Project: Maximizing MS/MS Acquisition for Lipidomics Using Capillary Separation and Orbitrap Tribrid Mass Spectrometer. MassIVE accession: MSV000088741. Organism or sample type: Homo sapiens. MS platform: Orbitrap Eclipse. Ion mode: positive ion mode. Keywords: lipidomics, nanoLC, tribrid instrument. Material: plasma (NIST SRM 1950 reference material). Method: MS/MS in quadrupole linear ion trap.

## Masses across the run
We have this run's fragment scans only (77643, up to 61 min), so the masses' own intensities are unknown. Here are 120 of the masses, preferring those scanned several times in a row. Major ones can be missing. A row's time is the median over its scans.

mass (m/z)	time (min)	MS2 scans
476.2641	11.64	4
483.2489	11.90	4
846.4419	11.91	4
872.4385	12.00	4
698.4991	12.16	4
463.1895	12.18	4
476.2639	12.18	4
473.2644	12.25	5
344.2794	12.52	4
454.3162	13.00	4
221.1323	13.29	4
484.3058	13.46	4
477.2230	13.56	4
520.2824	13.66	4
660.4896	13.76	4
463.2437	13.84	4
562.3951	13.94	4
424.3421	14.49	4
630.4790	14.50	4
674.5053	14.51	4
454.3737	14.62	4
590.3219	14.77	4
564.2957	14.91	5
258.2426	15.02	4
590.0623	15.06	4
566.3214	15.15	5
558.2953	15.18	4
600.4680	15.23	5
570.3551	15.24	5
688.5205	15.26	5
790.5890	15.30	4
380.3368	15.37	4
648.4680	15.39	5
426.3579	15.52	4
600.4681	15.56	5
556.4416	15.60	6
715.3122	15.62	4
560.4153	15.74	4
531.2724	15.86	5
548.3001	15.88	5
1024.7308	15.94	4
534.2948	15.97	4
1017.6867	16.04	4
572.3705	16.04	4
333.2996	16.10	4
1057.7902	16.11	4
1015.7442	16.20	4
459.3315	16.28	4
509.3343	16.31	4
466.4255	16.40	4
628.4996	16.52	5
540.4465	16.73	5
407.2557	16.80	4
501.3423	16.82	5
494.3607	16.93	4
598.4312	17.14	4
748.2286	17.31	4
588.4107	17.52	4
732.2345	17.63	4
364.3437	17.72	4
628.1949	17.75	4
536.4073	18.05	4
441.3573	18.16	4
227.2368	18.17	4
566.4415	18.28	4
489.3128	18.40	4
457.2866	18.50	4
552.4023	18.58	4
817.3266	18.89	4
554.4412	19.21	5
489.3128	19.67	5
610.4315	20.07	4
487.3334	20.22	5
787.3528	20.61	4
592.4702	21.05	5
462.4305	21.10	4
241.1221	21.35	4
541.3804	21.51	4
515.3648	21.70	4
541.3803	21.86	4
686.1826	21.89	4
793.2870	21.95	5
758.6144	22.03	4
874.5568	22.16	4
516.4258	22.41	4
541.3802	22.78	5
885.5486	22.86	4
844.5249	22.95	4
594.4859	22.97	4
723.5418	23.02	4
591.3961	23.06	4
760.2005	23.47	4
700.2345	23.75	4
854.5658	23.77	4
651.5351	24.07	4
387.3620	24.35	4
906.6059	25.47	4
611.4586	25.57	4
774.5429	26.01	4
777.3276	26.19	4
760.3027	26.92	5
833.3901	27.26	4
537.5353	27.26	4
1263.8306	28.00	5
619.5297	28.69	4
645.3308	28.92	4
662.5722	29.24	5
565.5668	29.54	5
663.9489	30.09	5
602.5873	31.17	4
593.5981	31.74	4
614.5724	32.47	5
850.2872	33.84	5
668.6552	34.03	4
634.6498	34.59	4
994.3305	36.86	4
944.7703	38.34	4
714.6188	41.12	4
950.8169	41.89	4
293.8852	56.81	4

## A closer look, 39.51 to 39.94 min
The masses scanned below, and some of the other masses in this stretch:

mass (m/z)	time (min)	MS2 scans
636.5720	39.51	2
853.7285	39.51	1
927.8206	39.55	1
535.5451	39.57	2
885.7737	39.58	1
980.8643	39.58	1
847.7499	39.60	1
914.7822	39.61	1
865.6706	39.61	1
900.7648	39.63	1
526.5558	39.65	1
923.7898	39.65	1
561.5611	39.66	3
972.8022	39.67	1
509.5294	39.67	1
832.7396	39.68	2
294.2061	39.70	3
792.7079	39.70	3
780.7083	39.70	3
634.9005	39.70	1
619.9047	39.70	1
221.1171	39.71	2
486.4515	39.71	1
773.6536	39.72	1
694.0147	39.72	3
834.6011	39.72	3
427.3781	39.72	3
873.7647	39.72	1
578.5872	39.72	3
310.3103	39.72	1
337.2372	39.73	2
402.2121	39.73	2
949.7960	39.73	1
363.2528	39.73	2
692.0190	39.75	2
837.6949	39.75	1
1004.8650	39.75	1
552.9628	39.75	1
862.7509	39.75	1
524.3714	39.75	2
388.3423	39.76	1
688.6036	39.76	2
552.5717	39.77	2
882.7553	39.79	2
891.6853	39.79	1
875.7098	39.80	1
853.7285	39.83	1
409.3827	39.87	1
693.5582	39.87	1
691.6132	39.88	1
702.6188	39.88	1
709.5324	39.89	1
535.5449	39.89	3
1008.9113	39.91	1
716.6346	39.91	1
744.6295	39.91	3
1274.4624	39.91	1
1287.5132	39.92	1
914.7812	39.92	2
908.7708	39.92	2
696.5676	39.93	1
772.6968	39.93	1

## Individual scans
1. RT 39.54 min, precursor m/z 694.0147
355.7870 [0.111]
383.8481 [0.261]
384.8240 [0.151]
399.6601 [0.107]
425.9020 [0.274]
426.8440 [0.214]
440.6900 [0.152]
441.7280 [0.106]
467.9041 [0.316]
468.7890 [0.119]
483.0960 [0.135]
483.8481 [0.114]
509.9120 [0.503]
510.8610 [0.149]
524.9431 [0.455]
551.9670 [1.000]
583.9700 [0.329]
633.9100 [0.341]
Likely inorganic or metal-containing ion. (p = 0.65)

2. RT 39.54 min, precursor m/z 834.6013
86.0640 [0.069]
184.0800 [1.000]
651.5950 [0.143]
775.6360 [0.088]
Tentative composition C48H85NO8P+. This scan alone may not settle the call.

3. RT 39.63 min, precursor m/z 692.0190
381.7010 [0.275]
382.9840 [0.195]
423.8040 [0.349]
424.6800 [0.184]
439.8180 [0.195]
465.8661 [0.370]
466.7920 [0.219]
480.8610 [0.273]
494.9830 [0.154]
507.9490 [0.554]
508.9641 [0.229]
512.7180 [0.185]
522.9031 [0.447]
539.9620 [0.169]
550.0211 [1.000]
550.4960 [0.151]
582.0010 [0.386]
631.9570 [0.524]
Likely inorganic or metal-containing ion. (p = 0.65)

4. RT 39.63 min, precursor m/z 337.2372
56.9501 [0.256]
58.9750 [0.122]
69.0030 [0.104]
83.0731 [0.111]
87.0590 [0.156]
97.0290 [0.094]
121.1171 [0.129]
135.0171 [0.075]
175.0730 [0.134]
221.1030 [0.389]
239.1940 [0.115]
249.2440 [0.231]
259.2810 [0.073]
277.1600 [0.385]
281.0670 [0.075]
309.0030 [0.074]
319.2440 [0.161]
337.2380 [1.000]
Tentative composition C20H33O4+. Much of the strong signal is not assigned to this ion.

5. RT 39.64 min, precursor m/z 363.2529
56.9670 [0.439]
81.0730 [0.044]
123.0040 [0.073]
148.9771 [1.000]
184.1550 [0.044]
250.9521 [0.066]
Tentative composition C22H35O4+. Much of the strong signal is not assigned to this ion.

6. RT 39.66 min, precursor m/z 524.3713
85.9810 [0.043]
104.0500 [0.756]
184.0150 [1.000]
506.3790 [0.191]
Tentative composition C26H55NO7P+. (p = 0.85).
Fragment ions: 184.0150 C7H7NO3P+ | 104.0500 C7H6N+

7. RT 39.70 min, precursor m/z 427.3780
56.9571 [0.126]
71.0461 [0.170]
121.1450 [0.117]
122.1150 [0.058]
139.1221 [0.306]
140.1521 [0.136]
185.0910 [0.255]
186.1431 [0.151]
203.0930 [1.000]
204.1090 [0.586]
The ion is C26H51O4+. This scan alone may not settle the call. Much of the strong signal is not assigned to this ion.

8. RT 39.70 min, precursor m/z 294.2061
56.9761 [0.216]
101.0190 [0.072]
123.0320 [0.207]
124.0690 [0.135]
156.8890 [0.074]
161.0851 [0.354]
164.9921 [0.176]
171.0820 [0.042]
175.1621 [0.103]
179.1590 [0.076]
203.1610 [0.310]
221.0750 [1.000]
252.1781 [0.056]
Tentative composition C17H28NO3+. Much of the strong signal is not assigned to this ion.

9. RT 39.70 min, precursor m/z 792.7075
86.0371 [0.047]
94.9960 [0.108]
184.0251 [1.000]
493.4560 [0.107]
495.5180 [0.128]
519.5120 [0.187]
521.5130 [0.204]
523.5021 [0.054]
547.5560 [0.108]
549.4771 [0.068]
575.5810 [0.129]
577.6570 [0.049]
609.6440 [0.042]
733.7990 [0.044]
Tentative composition C49H94NO6+.

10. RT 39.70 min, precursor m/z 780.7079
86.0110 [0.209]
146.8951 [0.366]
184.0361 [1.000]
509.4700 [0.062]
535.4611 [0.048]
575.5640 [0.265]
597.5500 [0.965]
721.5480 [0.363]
Tentative composition C48H94NO6+.

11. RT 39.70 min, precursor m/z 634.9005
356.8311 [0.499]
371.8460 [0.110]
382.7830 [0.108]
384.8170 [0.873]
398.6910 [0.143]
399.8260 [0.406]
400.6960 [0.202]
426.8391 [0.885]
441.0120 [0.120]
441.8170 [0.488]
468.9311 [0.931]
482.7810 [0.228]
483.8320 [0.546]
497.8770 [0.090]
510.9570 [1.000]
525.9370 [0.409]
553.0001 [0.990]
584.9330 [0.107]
Likely inorganic or metal-containing ion. (p = 0.65)

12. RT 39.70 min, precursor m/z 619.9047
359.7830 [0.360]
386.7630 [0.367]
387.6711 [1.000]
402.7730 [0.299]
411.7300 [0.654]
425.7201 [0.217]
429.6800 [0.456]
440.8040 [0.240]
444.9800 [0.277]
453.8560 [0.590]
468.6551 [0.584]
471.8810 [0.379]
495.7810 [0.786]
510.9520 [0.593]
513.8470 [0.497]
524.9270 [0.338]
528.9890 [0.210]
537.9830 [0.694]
Likely inorganic or metal-containing ion. (p = 0.65)

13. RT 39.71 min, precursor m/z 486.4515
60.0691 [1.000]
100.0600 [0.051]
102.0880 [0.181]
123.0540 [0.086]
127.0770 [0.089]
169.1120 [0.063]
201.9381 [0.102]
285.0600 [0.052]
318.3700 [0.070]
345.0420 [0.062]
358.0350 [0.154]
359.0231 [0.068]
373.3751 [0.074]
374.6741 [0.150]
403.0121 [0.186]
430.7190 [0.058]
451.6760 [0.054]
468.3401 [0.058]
Tentative composition C29H60NO4+. Much of the strong signal is not assigned to this ion.

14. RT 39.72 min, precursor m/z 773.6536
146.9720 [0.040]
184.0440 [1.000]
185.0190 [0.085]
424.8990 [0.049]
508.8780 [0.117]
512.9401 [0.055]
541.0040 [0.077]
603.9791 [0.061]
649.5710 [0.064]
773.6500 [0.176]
Tentatively the lipid CerP 44:2;O2 (C44H86NO6P, [M+NH4]+). (p = 0.57)

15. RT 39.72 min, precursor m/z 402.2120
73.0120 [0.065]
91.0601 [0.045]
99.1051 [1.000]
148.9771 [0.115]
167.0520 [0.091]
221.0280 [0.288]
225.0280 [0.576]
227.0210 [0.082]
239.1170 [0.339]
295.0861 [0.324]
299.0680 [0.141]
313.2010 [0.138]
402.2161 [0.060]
Likely siloxane background ion. This scan alone may not settle the call. (p = 0.93)

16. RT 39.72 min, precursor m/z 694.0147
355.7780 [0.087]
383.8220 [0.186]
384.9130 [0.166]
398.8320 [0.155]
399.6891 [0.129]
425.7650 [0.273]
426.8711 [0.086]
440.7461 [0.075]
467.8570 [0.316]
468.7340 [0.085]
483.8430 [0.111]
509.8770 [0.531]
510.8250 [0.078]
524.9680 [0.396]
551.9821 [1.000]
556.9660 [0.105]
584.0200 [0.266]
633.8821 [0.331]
Likely inorganic or metal-containing ion. (p = 0.65)

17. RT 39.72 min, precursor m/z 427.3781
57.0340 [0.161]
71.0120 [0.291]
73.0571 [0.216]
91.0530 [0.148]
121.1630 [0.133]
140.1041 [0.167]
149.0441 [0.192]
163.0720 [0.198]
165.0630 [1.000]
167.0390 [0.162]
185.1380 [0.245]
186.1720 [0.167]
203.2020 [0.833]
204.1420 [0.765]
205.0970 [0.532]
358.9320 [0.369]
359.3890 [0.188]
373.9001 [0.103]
The ion is C26H51O4+. This scan alone may not settle the call. Much of the strong signal is not assigned to this ion.

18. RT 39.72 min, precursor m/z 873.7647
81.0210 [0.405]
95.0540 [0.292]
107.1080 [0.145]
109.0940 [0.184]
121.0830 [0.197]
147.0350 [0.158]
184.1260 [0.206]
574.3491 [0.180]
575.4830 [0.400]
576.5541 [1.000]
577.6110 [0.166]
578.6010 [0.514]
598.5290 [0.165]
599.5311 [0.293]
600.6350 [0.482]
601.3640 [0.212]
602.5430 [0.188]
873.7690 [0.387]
Tentative composition C54H101N2O6+. Another ion of the same compound would help confirm this.

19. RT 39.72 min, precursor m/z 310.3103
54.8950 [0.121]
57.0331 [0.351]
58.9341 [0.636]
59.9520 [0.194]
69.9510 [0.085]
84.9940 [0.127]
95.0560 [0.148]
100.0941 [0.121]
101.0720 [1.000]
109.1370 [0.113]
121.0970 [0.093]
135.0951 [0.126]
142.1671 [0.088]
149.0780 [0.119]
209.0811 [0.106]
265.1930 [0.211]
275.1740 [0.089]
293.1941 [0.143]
Tentative composition C20H40NO+. Much of the strong signal is not assigned to this ion.

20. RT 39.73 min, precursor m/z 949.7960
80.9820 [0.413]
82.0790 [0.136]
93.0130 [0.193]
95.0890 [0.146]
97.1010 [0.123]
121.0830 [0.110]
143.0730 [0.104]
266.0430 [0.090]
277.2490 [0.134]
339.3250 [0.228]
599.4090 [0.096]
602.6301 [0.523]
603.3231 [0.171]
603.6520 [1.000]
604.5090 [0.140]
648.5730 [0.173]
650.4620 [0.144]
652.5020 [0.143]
Tentative composition C60H105N2O6+. Another ion of the same compound would help confirm this. (p = 0.78).
Fragment ions: 652.5020 C42H68O5+• | 650.4620 C40H62N2O5+• | 604.5090 C41H66NO2+ | 603.6520 C41H83N2+ | 339.3250 C22H43O2+ | 143.0730 C10H9N+• | 97.1010 C7H13+

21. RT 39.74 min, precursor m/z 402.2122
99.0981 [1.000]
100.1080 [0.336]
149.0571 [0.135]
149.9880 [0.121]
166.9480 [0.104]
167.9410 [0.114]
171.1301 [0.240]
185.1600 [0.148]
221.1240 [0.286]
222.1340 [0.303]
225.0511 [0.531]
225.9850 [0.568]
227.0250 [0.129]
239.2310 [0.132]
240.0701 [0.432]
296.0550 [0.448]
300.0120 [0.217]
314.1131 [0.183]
Likely siloxane background ion. This scan alone may not settle the call. (p = 0.93)

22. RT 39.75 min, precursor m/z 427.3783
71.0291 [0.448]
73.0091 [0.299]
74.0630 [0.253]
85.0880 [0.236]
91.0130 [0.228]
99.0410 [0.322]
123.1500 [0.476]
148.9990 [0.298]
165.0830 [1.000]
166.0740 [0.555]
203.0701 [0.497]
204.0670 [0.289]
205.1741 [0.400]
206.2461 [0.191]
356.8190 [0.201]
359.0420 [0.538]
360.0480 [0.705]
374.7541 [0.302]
The ion is C26H51O4+. This scan alone may not settle the call. Much of the strong signal is not assigned to this ion.

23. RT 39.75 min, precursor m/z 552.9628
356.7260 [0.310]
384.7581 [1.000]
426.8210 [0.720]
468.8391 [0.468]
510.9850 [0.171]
Likely inorganic or metal-containing ion. (p = 0.65)

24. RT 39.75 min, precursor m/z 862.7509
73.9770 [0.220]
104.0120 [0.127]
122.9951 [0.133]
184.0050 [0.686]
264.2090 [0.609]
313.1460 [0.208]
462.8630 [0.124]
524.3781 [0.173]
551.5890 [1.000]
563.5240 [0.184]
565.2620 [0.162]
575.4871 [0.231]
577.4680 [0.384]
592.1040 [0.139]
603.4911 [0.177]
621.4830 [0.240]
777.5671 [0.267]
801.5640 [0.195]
Tentative composition C53H100NO7+. Another ion of the same compound would help confirm this.

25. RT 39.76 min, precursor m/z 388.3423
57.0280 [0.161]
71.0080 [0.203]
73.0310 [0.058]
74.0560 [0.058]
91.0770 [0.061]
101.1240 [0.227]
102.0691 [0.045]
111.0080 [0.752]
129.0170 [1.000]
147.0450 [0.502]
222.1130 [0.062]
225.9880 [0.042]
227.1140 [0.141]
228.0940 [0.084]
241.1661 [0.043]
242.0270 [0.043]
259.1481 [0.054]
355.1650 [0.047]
Tentative composition C22H46NO4+.

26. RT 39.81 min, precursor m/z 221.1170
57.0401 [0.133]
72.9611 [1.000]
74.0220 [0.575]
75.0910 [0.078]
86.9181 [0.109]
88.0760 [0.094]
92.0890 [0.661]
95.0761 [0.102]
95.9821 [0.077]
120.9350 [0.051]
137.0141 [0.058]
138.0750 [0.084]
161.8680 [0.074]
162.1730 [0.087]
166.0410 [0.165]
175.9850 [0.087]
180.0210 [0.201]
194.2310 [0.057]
Not annotated.

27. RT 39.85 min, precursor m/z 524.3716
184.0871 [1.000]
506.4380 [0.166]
Tentative composition C26H55NO7P+. (p = 0.85). Class: Glycerophospholipids.
Fragment ions: 184.0871 C13H12O+•

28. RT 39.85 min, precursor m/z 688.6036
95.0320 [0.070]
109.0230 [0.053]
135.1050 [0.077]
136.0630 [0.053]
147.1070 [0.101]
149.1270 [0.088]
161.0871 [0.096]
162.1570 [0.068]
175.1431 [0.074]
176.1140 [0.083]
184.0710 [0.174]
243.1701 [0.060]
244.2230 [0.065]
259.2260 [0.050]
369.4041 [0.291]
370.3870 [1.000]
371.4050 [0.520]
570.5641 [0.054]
The ion is C47H78NO2+. This scan alone may not settle the call. Much of the strong signal is not assigned to this ion.

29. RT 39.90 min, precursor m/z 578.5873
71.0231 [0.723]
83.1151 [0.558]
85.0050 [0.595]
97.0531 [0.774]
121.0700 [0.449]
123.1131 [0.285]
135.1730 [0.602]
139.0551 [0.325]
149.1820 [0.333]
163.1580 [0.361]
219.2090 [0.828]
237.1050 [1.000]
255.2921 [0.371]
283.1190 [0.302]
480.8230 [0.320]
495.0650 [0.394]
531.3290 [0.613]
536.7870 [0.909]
Tentative composition C38H76NO2+.

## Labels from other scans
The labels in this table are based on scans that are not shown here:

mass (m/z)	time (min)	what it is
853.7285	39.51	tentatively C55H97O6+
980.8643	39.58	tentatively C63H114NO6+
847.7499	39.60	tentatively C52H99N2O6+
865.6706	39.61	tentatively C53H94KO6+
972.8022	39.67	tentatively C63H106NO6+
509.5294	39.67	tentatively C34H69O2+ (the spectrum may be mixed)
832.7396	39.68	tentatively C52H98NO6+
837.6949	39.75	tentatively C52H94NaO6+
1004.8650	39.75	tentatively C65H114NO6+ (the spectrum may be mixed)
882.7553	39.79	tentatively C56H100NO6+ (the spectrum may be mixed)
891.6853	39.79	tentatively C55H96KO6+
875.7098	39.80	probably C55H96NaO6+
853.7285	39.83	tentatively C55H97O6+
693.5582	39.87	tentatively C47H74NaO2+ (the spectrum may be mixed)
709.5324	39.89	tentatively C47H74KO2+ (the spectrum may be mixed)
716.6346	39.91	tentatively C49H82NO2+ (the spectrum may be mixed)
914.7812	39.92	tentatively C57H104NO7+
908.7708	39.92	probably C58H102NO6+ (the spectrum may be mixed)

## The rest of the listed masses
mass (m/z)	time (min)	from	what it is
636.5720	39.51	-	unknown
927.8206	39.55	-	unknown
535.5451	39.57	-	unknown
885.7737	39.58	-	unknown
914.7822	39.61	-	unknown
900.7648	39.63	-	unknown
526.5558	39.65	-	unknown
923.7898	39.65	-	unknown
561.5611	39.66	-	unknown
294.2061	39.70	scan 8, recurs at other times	tentatively C17H28NO3+ (the spectrum may be mixed) (perhaps background, or a peak's tail)
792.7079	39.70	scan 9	tentatively C49H94NO6+
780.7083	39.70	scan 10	tentatively C48H94NO6+
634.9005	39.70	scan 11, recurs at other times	probably an inorganic or metal-containing ion (perhaps background, or a peak's tail)
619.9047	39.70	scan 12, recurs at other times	probably an inorganic or metal-containing ion (perhaps background, or a peak's tail)
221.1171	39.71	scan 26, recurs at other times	unknown (perhaps background, or a peak's tail)
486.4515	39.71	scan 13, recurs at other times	tentatively C29H60NO4+ (the spectrum may be mixed) (perhaps background, or a peak's tail)
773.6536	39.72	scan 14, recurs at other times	tentatively CerP 44:2;O2, C44H86NO6P [M+NH4]+ (perhaps background, or a peak's tail)
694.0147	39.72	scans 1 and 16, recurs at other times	probably an inorganic or metal-containing ion (perhaps background, or a peak's tail)
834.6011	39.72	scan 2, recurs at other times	tentatively C48H85NO8P+ (perhaps background, or a peak's tail)
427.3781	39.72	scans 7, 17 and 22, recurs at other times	probably C26H51O4+ (the spectrum may be mixed) (perhaps background, or a peak's tail)
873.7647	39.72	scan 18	tentatively C54H101N2O6+
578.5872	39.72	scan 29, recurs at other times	tentatively C38H76NO2+ (perhaps background, or a peak's tail)
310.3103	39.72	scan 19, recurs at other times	tentatively C20H40NO+ (the spectrum may be mixed) (perhaps background, or a peak's tail)
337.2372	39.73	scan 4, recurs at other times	tentatively C20H33O4+ (the spectrum may be mixed) (perhaps background, or a peak's tail)
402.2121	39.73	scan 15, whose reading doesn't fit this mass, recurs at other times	unknown (perhaps background, or a peak's tail)
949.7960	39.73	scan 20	tentatively C60H105N2O6+
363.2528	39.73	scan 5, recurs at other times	tentatively C22H35O4+ (the spectrum may be mixed) (perhaps background, or a peak's tail)
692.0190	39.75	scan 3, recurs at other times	probably an inorganic or metal-containing ion (perhaps background, or a peak's tail)
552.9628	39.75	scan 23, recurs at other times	probably an inorganic or metal-containing ion (perhaps background, or a peak's tail)
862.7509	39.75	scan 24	tentatively C53H100NO7+
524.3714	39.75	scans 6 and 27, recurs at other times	tentatively C26H55NO7P+ (perhaps background, or a peak's tail)
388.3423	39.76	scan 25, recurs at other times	tentatively C22H46NO4+ (perhaps background, or a peak's tail)
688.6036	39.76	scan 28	probably C47H78NO2+ (the spectrum may be mixed)
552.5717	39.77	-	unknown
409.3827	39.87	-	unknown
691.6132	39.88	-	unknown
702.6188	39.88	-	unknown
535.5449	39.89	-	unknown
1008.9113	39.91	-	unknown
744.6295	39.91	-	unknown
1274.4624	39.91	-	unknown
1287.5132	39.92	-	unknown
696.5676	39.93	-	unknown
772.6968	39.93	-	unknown